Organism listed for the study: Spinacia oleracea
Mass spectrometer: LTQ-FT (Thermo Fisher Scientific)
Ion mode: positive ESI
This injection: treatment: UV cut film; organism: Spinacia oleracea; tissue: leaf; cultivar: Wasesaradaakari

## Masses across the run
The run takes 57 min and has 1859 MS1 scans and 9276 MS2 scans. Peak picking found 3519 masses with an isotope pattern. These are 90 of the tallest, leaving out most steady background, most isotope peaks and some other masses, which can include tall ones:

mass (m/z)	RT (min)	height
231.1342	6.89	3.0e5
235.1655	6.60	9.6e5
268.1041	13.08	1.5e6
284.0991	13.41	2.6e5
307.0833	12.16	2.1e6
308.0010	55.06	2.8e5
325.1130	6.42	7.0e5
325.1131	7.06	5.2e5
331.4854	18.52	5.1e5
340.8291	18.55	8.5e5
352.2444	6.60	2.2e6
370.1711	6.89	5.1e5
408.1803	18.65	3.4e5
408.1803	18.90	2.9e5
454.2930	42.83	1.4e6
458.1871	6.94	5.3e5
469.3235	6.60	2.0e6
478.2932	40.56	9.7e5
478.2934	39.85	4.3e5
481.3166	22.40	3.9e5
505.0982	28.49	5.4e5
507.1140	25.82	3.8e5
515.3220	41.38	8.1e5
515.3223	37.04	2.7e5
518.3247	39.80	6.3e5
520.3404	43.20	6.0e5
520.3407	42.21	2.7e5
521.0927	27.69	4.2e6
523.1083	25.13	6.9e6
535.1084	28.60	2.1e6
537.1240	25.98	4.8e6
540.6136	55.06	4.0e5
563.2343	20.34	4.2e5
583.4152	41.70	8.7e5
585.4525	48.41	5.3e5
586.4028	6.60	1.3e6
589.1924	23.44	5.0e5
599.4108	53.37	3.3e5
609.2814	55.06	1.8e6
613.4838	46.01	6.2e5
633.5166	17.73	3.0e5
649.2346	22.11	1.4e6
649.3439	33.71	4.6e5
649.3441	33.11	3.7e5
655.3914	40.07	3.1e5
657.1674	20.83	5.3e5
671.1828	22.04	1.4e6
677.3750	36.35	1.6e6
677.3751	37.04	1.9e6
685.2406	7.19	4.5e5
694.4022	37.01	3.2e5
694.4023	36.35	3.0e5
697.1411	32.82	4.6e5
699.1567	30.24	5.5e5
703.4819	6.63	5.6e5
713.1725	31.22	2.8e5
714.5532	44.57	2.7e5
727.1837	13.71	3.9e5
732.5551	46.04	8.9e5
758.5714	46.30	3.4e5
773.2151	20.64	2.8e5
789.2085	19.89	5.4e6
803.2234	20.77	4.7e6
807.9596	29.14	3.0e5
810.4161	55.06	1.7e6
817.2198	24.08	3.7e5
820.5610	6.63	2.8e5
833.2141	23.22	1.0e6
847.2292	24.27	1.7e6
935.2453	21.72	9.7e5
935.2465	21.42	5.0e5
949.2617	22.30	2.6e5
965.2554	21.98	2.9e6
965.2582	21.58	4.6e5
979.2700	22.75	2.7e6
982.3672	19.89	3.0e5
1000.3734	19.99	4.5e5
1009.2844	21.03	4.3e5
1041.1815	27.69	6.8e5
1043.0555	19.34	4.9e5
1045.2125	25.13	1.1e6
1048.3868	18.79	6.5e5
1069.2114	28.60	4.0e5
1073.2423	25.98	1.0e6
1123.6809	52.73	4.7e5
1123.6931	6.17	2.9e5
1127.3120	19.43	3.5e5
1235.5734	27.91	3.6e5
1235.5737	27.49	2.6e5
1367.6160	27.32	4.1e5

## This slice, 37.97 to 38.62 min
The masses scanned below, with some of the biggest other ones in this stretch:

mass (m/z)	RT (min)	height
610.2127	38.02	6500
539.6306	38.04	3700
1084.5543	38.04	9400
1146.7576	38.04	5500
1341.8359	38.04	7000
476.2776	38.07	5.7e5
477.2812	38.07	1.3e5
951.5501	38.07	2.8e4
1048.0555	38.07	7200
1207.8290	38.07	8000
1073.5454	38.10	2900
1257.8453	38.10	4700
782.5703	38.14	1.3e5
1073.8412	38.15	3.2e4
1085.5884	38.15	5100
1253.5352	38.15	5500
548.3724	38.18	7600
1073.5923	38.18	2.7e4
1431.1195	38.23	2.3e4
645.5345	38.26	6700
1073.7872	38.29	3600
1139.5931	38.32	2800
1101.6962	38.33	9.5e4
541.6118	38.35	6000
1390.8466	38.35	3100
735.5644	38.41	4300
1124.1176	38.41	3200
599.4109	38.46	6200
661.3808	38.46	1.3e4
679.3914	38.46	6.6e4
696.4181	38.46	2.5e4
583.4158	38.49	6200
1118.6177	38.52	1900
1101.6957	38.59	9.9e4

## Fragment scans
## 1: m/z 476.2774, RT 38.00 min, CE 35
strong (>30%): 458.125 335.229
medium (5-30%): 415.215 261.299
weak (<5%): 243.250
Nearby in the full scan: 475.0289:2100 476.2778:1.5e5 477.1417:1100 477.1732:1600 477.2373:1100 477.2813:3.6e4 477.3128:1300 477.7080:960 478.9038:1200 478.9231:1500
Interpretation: Best ion formula, uncertain: C23H43NO7P+. This scan alone may not settle the call.

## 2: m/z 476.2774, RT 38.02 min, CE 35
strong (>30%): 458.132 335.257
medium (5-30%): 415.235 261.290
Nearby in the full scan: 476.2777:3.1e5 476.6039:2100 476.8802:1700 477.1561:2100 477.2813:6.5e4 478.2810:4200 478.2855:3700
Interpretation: Best ion formula, uncertain: C23H43NO7P+. Some main peaks are unassigned, so the spectrum may be mixed.

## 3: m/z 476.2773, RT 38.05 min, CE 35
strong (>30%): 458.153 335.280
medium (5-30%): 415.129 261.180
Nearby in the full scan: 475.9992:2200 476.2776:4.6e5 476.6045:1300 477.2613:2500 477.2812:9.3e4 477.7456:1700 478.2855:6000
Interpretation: Best ion formula, uncertain: C23H43NO7P+. This scan alone may not settle the call. Some main peaks are unassigned, so the spectrum may be mixed.

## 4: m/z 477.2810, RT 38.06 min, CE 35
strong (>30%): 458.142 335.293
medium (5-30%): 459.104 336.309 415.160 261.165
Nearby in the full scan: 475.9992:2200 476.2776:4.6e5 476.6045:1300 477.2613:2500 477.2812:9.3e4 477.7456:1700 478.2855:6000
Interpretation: Best ion formula, uncertain: C23H43NO7P+. What was isolated is the M+1 isotope of that ion.

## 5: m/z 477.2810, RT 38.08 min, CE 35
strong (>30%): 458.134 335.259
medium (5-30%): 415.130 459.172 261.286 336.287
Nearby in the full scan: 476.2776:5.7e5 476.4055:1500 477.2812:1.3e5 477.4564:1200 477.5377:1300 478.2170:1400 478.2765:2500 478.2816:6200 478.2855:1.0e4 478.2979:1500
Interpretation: Best ion formula, uncertain: C23H43NO7P+. What was isolated is the M+1 isotope of that ion.

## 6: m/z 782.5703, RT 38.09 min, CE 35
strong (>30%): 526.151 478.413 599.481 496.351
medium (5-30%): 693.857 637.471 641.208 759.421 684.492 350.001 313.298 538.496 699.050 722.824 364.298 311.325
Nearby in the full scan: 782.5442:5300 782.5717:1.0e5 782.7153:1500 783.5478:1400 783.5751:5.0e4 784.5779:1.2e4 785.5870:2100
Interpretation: Best ion formula, uncertain: C44H81NO8P+.

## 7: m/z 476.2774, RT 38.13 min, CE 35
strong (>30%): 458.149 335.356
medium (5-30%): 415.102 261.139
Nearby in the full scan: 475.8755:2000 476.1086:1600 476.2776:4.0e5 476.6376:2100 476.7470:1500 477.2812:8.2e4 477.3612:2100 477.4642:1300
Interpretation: Best ion formula, uncertain: C23H43NO7P+. This scan alone may not settle the call. Some main peaks are unassigned, so the spectrum may be mixed.

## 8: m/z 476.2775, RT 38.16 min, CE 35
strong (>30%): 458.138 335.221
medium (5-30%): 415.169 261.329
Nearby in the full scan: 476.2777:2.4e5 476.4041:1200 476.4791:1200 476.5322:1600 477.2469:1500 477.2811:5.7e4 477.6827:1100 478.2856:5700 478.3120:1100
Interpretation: Best ion formula, uncertain: C23H43NO7P+. This scan alone may not settle the call. Some main peaks are unassigned, so the spectrum may be mixed.

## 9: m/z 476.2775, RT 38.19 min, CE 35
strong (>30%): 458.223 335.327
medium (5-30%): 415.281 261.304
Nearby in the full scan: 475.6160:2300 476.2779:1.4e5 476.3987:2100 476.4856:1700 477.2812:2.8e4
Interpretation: Best ion formula, uncertain: C23H43NO7P+. This scan alone may not settle the call. Some main peaks are unassigned, so the spectrum may be mixed.

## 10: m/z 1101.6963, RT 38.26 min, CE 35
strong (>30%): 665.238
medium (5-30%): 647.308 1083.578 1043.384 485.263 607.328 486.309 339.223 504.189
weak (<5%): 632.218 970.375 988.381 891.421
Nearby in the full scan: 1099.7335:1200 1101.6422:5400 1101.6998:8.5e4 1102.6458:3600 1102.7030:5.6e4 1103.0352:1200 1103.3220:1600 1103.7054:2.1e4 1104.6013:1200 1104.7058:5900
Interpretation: [M+H]+ of C60H92N8O11; a weak lead is Aureobasidin A, CCC(C)C1NC(=O)C2CCCN2C(=O)C(Cc2ccccc2)N(C)C(=O)C(Cc2ccccc2)NC(=O)C(C(C)C)N(C)C(=O)C(C(C)CC)OC(=O)C(C(C)(C)O)N(C)C(=O)C(CC(C)C)NC(=O)C(C(C)C)N(C)C1=O or something close to it. This scan alone may not settle the call. (p = 0.52)

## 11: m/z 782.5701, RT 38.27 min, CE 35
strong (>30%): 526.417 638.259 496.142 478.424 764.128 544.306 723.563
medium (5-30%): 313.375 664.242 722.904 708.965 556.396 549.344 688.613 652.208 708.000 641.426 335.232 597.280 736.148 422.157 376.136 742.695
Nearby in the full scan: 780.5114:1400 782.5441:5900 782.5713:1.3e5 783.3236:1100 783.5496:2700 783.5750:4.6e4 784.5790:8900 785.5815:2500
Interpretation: A weak lead: PC 36:4, C44H80NO8P, [M+H]+. Some main peaks are unassigned, so the spectrum may be mixed.

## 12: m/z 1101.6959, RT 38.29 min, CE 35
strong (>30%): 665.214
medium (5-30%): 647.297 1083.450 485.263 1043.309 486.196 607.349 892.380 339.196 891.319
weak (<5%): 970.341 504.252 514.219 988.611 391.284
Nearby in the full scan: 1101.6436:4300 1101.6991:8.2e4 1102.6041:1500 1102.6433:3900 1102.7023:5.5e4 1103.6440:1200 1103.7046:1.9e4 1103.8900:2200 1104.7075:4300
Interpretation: [M+H]+ of C60H92N8O11; a weak lead is Aureobasidin A, CCC(C)C1NC(=O)C2CCCN2C(=O)C(Cc2ccccc2)N(C)C(=O)C(Cc2ccccc2)NC(=O)C(C(C)C)N(C)C(=O)C(C(C)CC)OC(=O)C(C(C)(C)O)N(C)C(=O)C(CC(C)C)NC(=O)C(C(C)C)N(C)C1=O or something close to it. This scan alone may not settle the call. (p = 0.52).
Peaks:
665.214 C31H33N6O11+

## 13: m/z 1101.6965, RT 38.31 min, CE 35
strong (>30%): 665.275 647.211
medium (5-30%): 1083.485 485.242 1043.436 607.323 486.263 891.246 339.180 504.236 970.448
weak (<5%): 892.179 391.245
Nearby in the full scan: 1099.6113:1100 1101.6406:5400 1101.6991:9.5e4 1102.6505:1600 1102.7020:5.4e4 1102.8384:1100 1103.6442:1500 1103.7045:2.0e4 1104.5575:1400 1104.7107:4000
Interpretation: [M+H]+ of C60H92N8O11; a weak lead is Aureobasidin A, CCC(C)C1NC(=O)C2CCCN2C(=O)C(Cc2ccccc2)N(C)C(=O)C(Cc2ccccc2)NC(=O)C(C(C)C)N(C)C(=O)C(C(C)CC)OC(=O)C(C(C)(C)O)N(C)C(=O)C(CC(C)C)NC(=O)C(C(C)C)N(C)C1=O or something close to it. (p = 0.52). Class: Peptidomimetics. This scan alone may not settle the call.
Peaks:
647.211 C31H31N6O10+

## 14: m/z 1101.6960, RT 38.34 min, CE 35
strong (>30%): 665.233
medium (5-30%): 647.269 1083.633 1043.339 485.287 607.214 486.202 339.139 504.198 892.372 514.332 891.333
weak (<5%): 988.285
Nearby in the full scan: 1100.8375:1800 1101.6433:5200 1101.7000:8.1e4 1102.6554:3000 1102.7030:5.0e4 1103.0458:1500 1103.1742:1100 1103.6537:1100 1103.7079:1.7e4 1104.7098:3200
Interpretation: [M+H]+ of C60H92N8O11; a weak lead is Aureobasidin A, CCC(C)C1NC(=O)C2CCCN2C(=O)C(Cc2ccccc2)N(C)C(=O)C(Cc2ccccc2)NC(=O)C(C(C)C)N(C)C(=O)C(C(C)CC)OC(=O)C(C(C)(C)O)N(C)C(=O)C(CC(C)C)NC(=O)C(C(C)C)N(C)C1=O or something close to it. This scan alone may not settle the call. (p = 0.52).
Peaks:
665.233 C30H33N8O10+

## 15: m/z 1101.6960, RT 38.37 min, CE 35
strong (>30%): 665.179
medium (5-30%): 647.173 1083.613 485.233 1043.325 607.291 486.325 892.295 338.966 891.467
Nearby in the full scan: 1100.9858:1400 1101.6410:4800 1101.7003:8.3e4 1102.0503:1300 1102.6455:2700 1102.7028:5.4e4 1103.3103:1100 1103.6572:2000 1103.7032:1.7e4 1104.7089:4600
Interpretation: Best ion formula, uncertain: C60H93N8O11+. This scan alone may not settle the call. Some main peaks are unassigned, so the spectrum may be mixed.

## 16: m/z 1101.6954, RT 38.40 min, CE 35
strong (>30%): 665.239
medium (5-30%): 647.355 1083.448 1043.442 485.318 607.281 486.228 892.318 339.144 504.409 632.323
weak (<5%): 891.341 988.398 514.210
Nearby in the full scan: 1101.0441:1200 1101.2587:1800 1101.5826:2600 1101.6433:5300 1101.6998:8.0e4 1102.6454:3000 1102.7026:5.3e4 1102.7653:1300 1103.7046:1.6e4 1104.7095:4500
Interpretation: [M+H]+ of C60H92N8O11; a weak lead is Aureobasidin A, CCC(C)C1NC(=O)C2CCCN2C(=O)C(Cc2ccccc2)N(C)C(=O)C(Cc2ccccc2)NC(=O)C(C(C)C)N(C)C(=O)C(C(C)CC)OC(=O)C(C(C)(C)O)N(C)C(=O)C(CC(C)C)NC(=O)C(C(C)C)N(C)C1=O or something close to it. This scan alone may not settle the call. (p = 0.52).
Peaks:
665.239 C33H37N4O11+

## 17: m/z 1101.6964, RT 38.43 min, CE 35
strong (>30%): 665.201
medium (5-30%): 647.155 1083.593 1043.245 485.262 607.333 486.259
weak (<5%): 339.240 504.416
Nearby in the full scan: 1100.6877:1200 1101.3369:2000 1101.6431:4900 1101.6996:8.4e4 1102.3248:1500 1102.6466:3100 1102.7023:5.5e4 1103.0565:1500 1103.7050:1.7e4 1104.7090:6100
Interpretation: [M+H]+ of C60H92N8O11; a weak lead is Aureobasidin A, CCC(C)C1NC(=O)C2CCCN2C(=O)C(Cc2ccccc2)N(C)C(=O)C(Cc2ccccc2)NC(=O)C(C(C)C)N(C)C(=O)C(C(C)CC)OC(=O)C(C(C)(C)O)N(C)C(=O)C(CC(C)C)NC(=O)C(C(C)C)N(C)C1=O or something close to it. (p = 0.52). Class: Peptidomimetics. This scan alone may not settle the call.
Peaks:
665.201 C29H29N8O11+

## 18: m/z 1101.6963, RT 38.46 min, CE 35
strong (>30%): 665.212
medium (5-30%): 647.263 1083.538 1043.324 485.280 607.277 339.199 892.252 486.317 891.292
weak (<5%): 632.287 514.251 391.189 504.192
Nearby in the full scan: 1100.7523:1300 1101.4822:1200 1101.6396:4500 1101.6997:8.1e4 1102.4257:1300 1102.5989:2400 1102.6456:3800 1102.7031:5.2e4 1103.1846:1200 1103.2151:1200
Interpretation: [M+H]+ of C60H92N8O11; a weak lead is Aureobasidin A, CCC(C)C1NC(=O)C2CCCN2C(=O)C(Cc2ccccc2)N(C)C(=O)C(Cc2ccccc2)NC(=O)C(C(C)C)N(C)C(=O)C(C(C)CC)OC(=O)C(C(C)(C)O)N(C)C(=O)C(CC(C)C)NC(=O)C(C(C)C)N(C)C1=O or something close to it. This scan alone may not settle the call. (p = 0.52)

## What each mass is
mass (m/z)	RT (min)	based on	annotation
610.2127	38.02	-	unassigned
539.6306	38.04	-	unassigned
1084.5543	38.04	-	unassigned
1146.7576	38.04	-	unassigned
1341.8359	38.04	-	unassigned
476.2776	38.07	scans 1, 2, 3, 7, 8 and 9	tentatively C23H43NO7P+
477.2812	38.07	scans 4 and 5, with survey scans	probably an isotope peak of 476.2776
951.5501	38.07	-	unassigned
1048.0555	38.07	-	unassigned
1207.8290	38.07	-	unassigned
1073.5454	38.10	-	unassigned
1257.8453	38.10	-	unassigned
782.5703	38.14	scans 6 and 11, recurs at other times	tentatively PC 36:4, C44H80NO8P [M+H]+ (the spectrum may be mixed) (perhaps background, or a peak's tail)
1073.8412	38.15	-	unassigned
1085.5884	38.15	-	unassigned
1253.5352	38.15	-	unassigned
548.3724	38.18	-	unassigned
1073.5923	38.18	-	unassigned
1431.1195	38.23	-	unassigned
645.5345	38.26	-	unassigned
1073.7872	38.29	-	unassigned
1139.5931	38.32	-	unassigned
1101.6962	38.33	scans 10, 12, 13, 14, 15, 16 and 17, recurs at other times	tentatively Aureobasidin A or an isomer, C60H92N8O11 [M+H]+ (perhaps background, or a peak's tail)
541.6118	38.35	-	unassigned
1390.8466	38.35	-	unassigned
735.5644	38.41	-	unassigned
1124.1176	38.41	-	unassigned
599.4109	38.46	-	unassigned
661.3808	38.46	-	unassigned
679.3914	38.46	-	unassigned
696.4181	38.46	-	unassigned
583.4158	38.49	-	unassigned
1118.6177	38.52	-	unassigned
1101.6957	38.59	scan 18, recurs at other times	tentatively Aureobasidin A or an isomer, C60H92N8O11 [M+H]+ (perhaps background, or a peak's tail)